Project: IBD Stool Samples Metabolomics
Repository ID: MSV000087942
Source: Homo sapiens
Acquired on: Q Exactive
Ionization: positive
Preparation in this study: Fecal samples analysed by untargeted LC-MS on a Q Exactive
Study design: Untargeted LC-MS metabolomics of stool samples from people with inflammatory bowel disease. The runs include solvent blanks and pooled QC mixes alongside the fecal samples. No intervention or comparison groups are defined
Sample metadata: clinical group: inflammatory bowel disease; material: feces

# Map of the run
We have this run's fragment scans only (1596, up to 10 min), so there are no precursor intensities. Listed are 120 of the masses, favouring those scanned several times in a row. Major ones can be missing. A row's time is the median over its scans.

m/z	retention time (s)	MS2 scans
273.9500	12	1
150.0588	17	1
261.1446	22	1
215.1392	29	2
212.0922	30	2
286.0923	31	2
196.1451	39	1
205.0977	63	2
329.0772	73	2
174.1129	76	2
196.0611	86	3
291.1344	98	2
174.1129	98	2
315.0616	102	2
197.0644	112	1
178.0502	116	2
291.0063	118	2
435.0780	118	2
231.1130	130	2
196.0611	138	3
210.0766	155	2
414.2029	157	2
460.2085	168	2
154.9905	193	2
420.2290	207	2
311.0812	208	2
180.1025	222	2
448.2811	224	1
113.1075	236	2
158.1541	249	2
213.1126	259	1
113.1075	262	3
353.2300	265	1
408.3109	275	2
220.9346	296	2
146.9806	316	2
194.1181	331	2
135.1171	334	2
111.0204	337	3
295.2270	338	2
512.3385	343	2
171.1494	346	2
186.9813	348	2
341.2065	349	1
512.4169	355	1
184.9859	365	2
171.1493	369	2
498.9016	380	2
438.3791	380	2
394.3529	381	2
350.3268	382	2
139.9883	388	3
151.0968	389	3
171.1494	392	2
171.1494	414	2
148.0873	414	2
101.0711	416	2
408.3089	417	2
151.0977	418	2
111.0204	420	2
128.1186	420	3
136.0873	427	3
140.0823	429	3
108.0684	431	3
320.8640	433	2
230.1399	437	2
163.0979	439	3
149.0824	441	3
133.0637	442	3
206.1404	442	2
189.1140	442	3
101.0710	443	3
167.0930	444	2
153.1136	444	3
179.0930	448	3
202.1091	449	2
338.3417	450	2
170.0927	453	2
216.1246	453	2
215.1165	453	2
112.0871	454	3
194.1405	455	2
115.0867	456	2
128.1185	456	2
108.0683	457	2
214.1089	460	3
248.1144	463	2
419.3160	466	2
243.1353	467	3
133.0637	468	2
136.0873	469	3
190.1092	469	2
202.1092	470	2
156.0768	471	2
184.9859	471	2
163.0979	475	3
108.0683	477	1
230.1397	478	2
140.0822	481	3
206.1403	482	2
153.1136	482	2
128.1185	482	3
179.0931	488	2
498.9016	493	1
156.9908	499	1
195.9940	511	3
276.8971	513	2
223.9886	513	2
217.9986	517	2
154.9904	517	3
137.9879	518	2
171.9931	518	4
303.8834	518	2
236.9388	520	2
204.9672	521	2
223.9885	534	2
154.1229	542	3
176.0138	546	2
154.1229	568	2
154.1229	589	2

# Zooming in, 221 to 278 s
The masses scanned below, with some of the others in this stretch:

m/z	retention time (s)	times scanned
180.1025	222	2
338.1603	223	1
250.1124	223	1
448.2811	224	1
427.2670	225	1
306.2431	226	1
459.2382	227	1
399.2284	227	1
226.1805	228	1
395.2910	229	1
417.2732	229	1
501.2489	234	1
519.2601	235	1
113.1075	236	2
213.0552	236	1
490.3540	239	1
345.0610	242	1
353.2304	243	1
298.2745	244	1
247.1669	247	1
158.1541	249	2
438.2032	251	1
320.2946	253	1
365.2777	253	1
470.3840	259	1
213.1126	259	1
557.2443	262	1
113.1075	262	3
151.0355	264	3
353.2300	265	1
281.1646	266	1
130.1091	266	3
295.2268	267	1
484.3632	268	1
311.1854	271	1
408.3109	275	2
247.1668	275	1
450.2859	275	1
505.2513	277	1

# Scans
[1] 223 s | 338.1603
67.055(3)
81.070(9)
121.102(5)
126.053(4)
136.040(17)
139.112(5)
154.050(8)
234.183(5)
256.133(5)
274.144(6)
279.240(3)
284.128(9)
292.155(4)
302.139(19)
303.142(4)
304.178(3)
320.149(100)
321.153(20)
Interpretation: C17H24NO6+; most likely C17H23NO6 as [M+H]+. No structure assigned. Confidence 1.00. Likely class: Benzene and substituted derivatives.
Annotated peaks:
81.070 C6H9+
121.102 C9H13+
136.040 C7H6NO2+
139.112 C9H15O+ (loss of C8H9NO5)
154.050 C7H8NO3+ (loss of C10H16O3)
256.133 C16H18NO2+
274.144 C16H20NO3+ (loss of CH2O2 + H2O)
284.128 C17H18NO3+ (loss of 3 H2O)
302.139 C17H20NO4+ (loss of 2 H2O)
320.149 C17H22NO5+ (loss of H2O)
Ranked candidates for C17H23NO6 [M+H]+:
O=C(O)CCCCCCCCC(=O)Nc1ccc(O)c(C(=O)O)c1 (in silico) 0.25
none of these 0.75

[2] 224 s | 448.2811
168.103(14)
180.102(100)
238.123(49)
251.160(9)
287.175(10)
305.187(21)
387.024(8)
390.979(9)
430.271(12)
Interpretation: Best ion formula, uncertain: C24H38N3O5+. Confidence 0.87.
Annotated peaks:
168.103 C9H14NO2+
180.102 C10H14NO2+
238.123 C16H16NO+
251.160 C10H23N2O5+ (loss of C14H15N)
287.175 C17H23N2O2+ (loss of C7H15NO3)
305.187 C17H25N2O3+ (loss of C7H13NO2)
430.271 C24H36N3O4+ (loss of H2O)

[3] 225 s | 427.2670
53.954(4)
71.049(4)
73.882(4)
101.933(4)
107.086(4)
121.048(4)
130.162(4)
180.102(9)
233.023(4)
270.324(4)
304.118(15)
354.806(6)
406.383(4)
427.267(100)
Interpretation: Composition C21H40NaO7+; not identified further. This ion alone may not settle the call.

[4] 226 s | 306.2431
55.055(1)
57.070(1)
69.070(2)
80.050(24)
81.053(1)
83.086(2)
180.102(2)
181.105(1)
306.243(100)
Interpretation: Composition C19H32NO2+; not identified further. Confidence 1.00.
Annotated peaks:
57.070 C4H9+
69.070 C5H9+
80.050 C5H6N+
83.086 C6H11+
180.102 C10H14NO2+ (loss of C9H18)
306.243 precursor

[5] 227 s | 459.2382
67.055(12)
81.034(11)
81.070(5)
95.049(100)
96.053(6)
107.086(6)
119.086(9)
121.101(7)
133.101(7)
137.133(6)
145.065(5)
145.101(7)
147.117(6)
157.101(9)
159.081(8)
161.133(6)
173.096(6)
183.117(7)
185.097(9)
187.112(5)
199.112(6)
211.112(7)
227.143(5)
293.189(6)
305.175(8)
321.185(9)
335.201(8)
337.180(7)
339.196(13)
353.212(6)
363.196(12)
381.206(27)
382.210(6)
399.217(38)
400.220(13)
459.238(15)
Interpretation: Composition C26H35O7+; not identified further. Confidence 1.00.
Annotated peaks:
67.055 C5H7+
81.034 C5H5O+
81.070 C6H9+
95.049 C6H7O+
107.086 C8H11+
119.086 C9H11+
121.101 C9H13+
133.101 C10H13+
137.133 C10H17+
145.065 C10H9O+
145.101 C11H13+
147.117 C11H15+
157.101 C12H13+
159.081 C11H11O+
161.133 C12H17+
173.096 C12H13O+
183.117 C14H15+
185.097 C13H13O+
187.112 C13H15O+
199.112 C14H15O+
211.112 C15H15O+
227.143 C16H19O+
305.175 C18H25O4+ (loss of C8H10O3)
321.185 C22H25O2+ (loss of C4H10O5)
335.201 C23H27O2+ (loss of C3H8O5)
337.180 C22H25O3+ (loss of C4H10O4)
339.196 C22H27O3+ (loss of C4H8O4)
353.212 C23H29O3+ (loss of C3H6O4)
363.196 C24H27O3+
381.206 C24H29O4+ (loss of C2H6O3)
399.217 C24H31O5+ (loss of C2H4O2)
459.238 precursor

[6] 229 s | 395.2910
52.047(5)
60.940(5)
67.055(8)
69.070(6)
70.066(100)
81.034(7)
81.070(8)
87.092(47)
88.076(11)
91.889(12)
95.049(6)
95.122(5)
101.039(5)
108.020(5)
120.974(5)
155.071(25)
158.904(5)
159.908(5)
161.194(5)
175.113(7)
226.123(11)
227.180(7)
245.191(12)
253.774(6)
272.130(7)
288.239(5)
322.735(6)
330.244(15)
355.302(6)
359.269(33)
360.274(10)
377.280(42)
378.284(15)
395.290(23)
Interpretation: Composition C22H39N2O4+; not identified further. Confidence 0.99.
Annotated peaks:
67.055 C5H7+
69.070 C5H9+
70.066 C4H8N+
81.034 C5H5O+
81.070 C6H9+
87.092 C4H11N2+
88.076 C4H10NO+
95.049 C6H7O+
101.039 C8H5+
155.071 C8H11O3+
175.113 C12H15O+
245.191 C17H25O+ (loss of C5H14N2O3)
330.244 C21H32NO2+
359.269 C22H35N2O2+ (loss of 2 H2O)
377.280 C22H37N2O3+ (loss of H2O)
395.290 precursor

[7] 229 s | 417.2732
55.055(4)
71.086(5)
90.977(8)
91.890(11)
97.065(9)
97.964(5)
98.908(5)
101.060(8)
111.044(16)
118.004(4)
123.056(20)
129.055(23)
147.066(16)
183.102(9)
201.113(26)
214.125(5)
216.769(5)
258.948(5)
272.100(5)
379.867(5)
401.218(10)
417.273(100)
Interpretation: Composition C22H38N2NaO4+; not identified further. This ion alone may not settle the call. Confidence 0.97.
Annotated peaks:
55.055 C4H7+
71.086 C5H11+
97.065 C6H9O+
101.060 C5H9O2+
111.044 C6H7O2+
123.056 C6H7N2O+
129.055 C6H9O3+
147.066 C6H11O4+
183.102 C10H15O3+
201.113 C10H17O4+
417.273 precursor

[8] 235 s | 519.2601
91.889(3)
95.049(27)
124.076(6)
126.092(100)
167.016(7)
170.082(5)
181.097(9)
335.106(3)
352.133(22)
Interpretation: Best ion formula, uncertain: C28H39O9+. This ion alone may not settle the call. Some main peaks are unassigned, so the spectrum may be mixed.

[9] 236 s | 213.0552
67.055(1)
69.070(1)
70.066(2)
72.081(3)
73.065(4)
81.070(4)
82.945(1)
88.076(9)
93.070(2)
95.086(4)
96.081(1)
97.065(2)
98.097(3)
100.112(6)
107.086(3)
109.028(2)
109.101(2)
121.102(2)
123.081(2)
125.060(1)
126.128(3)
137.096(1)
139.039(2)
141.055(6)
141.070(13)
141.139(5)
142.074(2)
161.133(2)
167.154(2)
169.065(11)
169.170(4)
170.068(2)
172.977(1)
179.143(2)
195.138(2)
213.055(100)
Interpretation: Mass differences fit CO2 to 169.065. Small ions: 141.070 C11H9+, 96.081 C6H10N+, 88.076 C4H10NO+, 73.065 C4H9O+, 72.081 C4H10N+, 70.066 C4H8N+.

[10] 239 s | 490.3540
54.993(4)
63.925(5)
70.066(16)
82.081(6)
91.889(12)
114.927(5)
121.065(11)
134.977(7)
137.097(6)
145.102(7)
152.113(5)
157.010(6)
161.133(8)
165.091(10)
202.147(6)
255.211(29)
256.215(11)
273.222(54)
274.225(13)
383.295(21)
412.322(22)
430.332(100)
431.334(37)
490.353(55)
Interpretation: C29H48NO5+; most likely C29H47NO5 as [M+H]+. No structure assigned. Confidence 0.89. Likely class: Steroids and steroid derivatives.
Annotated peaks:
70.066 C4H8N+
121.065 C8H9O+
137.097 C9H13O+
145.102 C11H13+
161.133 C12H17+
165.091 C10H13O2+
255.211 C19H27+
273.222 C19H29O+
383.295 C26H39O2+ (loss of C3H9NO3)
412.322 C27H42NO2+ (loss of C2H6O3)
430.332 C27H44NO3+ (loss of C2H4O2)
490.353 precursor
Ranked candidates for C29H47NO5 [M+H]+:
CC(=O)OC1CC(CO)CNC12OC1CC3C4CCC5CC(O)CCC5(C)C4CCC3(C)C1C2C (in silico) 0.15
CC(=O)OC1CCC2(C)C(CCC3C2CCC2(C)C3CC3OC4(NCC(CO)CC4O)C(C)C32)C1 (in silico) 0.03
none of these 0.82

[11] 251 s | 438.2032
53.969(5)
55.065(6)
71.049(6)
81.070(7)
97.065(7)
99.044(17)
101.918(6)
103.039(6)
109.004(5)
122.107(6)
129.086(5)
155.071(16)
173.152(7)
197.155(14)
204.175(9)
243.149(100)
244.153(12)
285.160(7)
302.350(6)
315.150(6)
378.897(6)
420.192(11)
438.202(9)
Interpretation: Best ion formula, uncertain: C24H28N3O5+. Confidence 0.55.
Annotated peaks:
71.049 C4H7O+
81.070 C6H9+
97.065 C6H9O+
99.044 C5H7O2+
103.039 C4H7O3+
109.004 C4HN2O2+
155.071 C8H11O3+
197.155 C12H21O2+
204.175 C14H22N+
243.149 C15H19N2O+ (loss of C9H9NO4)
285.160 C17H21N2O2+ (loss of C7H7NO3)
315.150 C21H19N2O+ (loss of C3H9NO4)
420.192 C24H26N3O4+ (loss of H2O)
438.202 precursor

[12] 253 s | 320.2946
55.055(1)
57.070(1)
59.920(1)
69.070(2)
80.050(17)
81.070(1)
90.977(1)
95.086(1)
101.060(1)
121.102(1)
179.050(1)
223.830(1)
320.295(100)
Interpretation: C21H38NO+; most likely C21H38NO as [M]+. No structure assigned. Confidence 0.81. Likely class: Pyridines and derivatives.
Annotated peaks:
55.055 C4H7+
57.070 C4H9+
69.070 C5H9+
80.050 C5H6N+
81.070 C6H9+
95.086 C7H11+
121.102 C9H13+ (loss of C12H25NO)
320.295 precursor
Ranked candidates for C21H38NO [M]+:
16-pyridin-1-ium-1-ylhexadecan-1-ol, OCCCCCCCCCCCCCCCC[n+]1ccccc1 0.16
none of these 0.84

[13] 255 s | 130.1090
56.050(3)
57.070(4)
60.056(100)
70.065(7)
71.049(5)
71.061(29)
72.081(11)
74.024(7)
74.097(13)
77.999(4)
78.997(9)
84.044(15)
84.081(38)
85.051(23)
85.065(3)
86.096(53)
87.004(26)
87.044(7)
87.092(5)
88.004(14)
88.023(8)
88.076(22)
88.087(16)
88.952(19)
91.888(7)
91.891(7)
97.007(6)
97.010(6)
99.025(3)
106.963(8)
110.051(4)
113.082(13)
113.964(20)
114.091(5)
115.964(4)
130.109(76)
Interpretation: C4H12N5+; most likely C4H11N5 as [M+H]+. No structure assigned.

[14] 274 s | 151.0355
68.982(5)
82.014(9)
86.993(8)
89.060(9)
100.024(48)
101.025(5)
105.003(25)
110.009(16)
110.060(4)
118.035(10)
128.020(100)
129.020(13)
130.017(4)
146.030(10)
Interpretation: Likely magnesium adduct ion: MgC5H7N2O2+. Confidence 0.79.

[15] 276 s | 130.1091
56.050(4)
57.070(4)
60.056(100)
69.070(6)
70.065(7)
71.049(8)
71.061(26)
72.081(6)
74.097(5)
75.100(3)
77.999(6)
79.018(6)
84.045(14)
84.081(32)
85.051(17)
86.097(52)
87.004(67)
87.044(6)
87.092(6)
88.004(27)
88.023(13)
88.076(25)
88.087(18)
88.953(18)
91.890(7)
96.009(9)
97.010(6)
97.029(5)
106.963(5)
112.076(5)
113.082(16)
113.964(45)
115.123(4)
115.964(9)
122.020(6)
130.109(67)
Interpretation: C4H12N5+; most likely C4H11N5 as [M+H]+. No structure assigned.

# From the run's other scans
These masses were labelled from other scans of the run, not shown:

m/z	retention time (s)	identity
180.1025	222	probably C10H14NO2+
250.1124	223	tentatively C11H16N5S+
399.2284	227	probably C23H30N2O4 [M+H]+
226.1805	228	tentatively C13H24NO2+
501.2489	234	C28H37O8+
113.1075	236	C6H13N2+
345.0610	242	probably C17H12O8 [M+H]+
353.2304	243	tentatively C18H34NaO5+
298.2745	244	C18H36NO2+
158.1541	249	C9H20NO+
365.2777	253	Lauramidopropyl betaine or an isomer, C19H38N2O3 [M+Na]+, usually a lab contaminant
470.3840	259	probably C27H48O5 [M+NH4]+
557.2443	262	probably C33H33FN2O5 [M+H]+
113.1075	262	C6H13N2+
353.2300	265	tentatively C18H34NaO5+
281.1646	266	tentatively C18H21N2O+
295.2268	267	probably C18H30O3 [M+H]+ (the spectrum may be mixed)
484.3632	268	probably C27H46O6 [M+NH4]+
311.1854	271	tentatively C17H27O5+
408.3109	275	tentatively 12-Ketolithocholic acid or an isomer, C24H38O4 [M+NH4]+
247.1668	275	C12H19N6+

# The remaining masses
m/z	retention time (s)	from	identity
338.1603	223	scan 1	probably C17H23NO6 [M+H]+
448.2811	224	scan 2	tentatively C24H38N3O5+
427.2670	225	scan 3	probably C21H40NaO7+
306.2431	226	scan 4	C19H32NO2+
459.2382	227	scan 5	C26H35O7+
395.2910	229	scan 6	C22H39N2O4+
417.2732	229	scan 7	probably C22H38N2NaO4+
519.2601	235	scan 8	tentatively C28H39O9+ (the spectrum may be mixed)
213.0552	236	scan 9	no label
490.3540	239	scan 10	probably C29H47NO5 [M+H]+
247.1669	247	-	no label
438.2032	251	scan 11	tentatively C24H28N3O5+
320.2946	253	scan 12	probably C21H38NO [M]+
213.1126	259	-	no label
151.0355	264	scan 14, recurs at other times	probably a magnesium adduct ion (perhaps background, or a peak's tail)
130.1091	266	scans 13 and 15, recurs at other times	probably C4H11N5 [M+H]+ (perhaps background, or a peak's tail)
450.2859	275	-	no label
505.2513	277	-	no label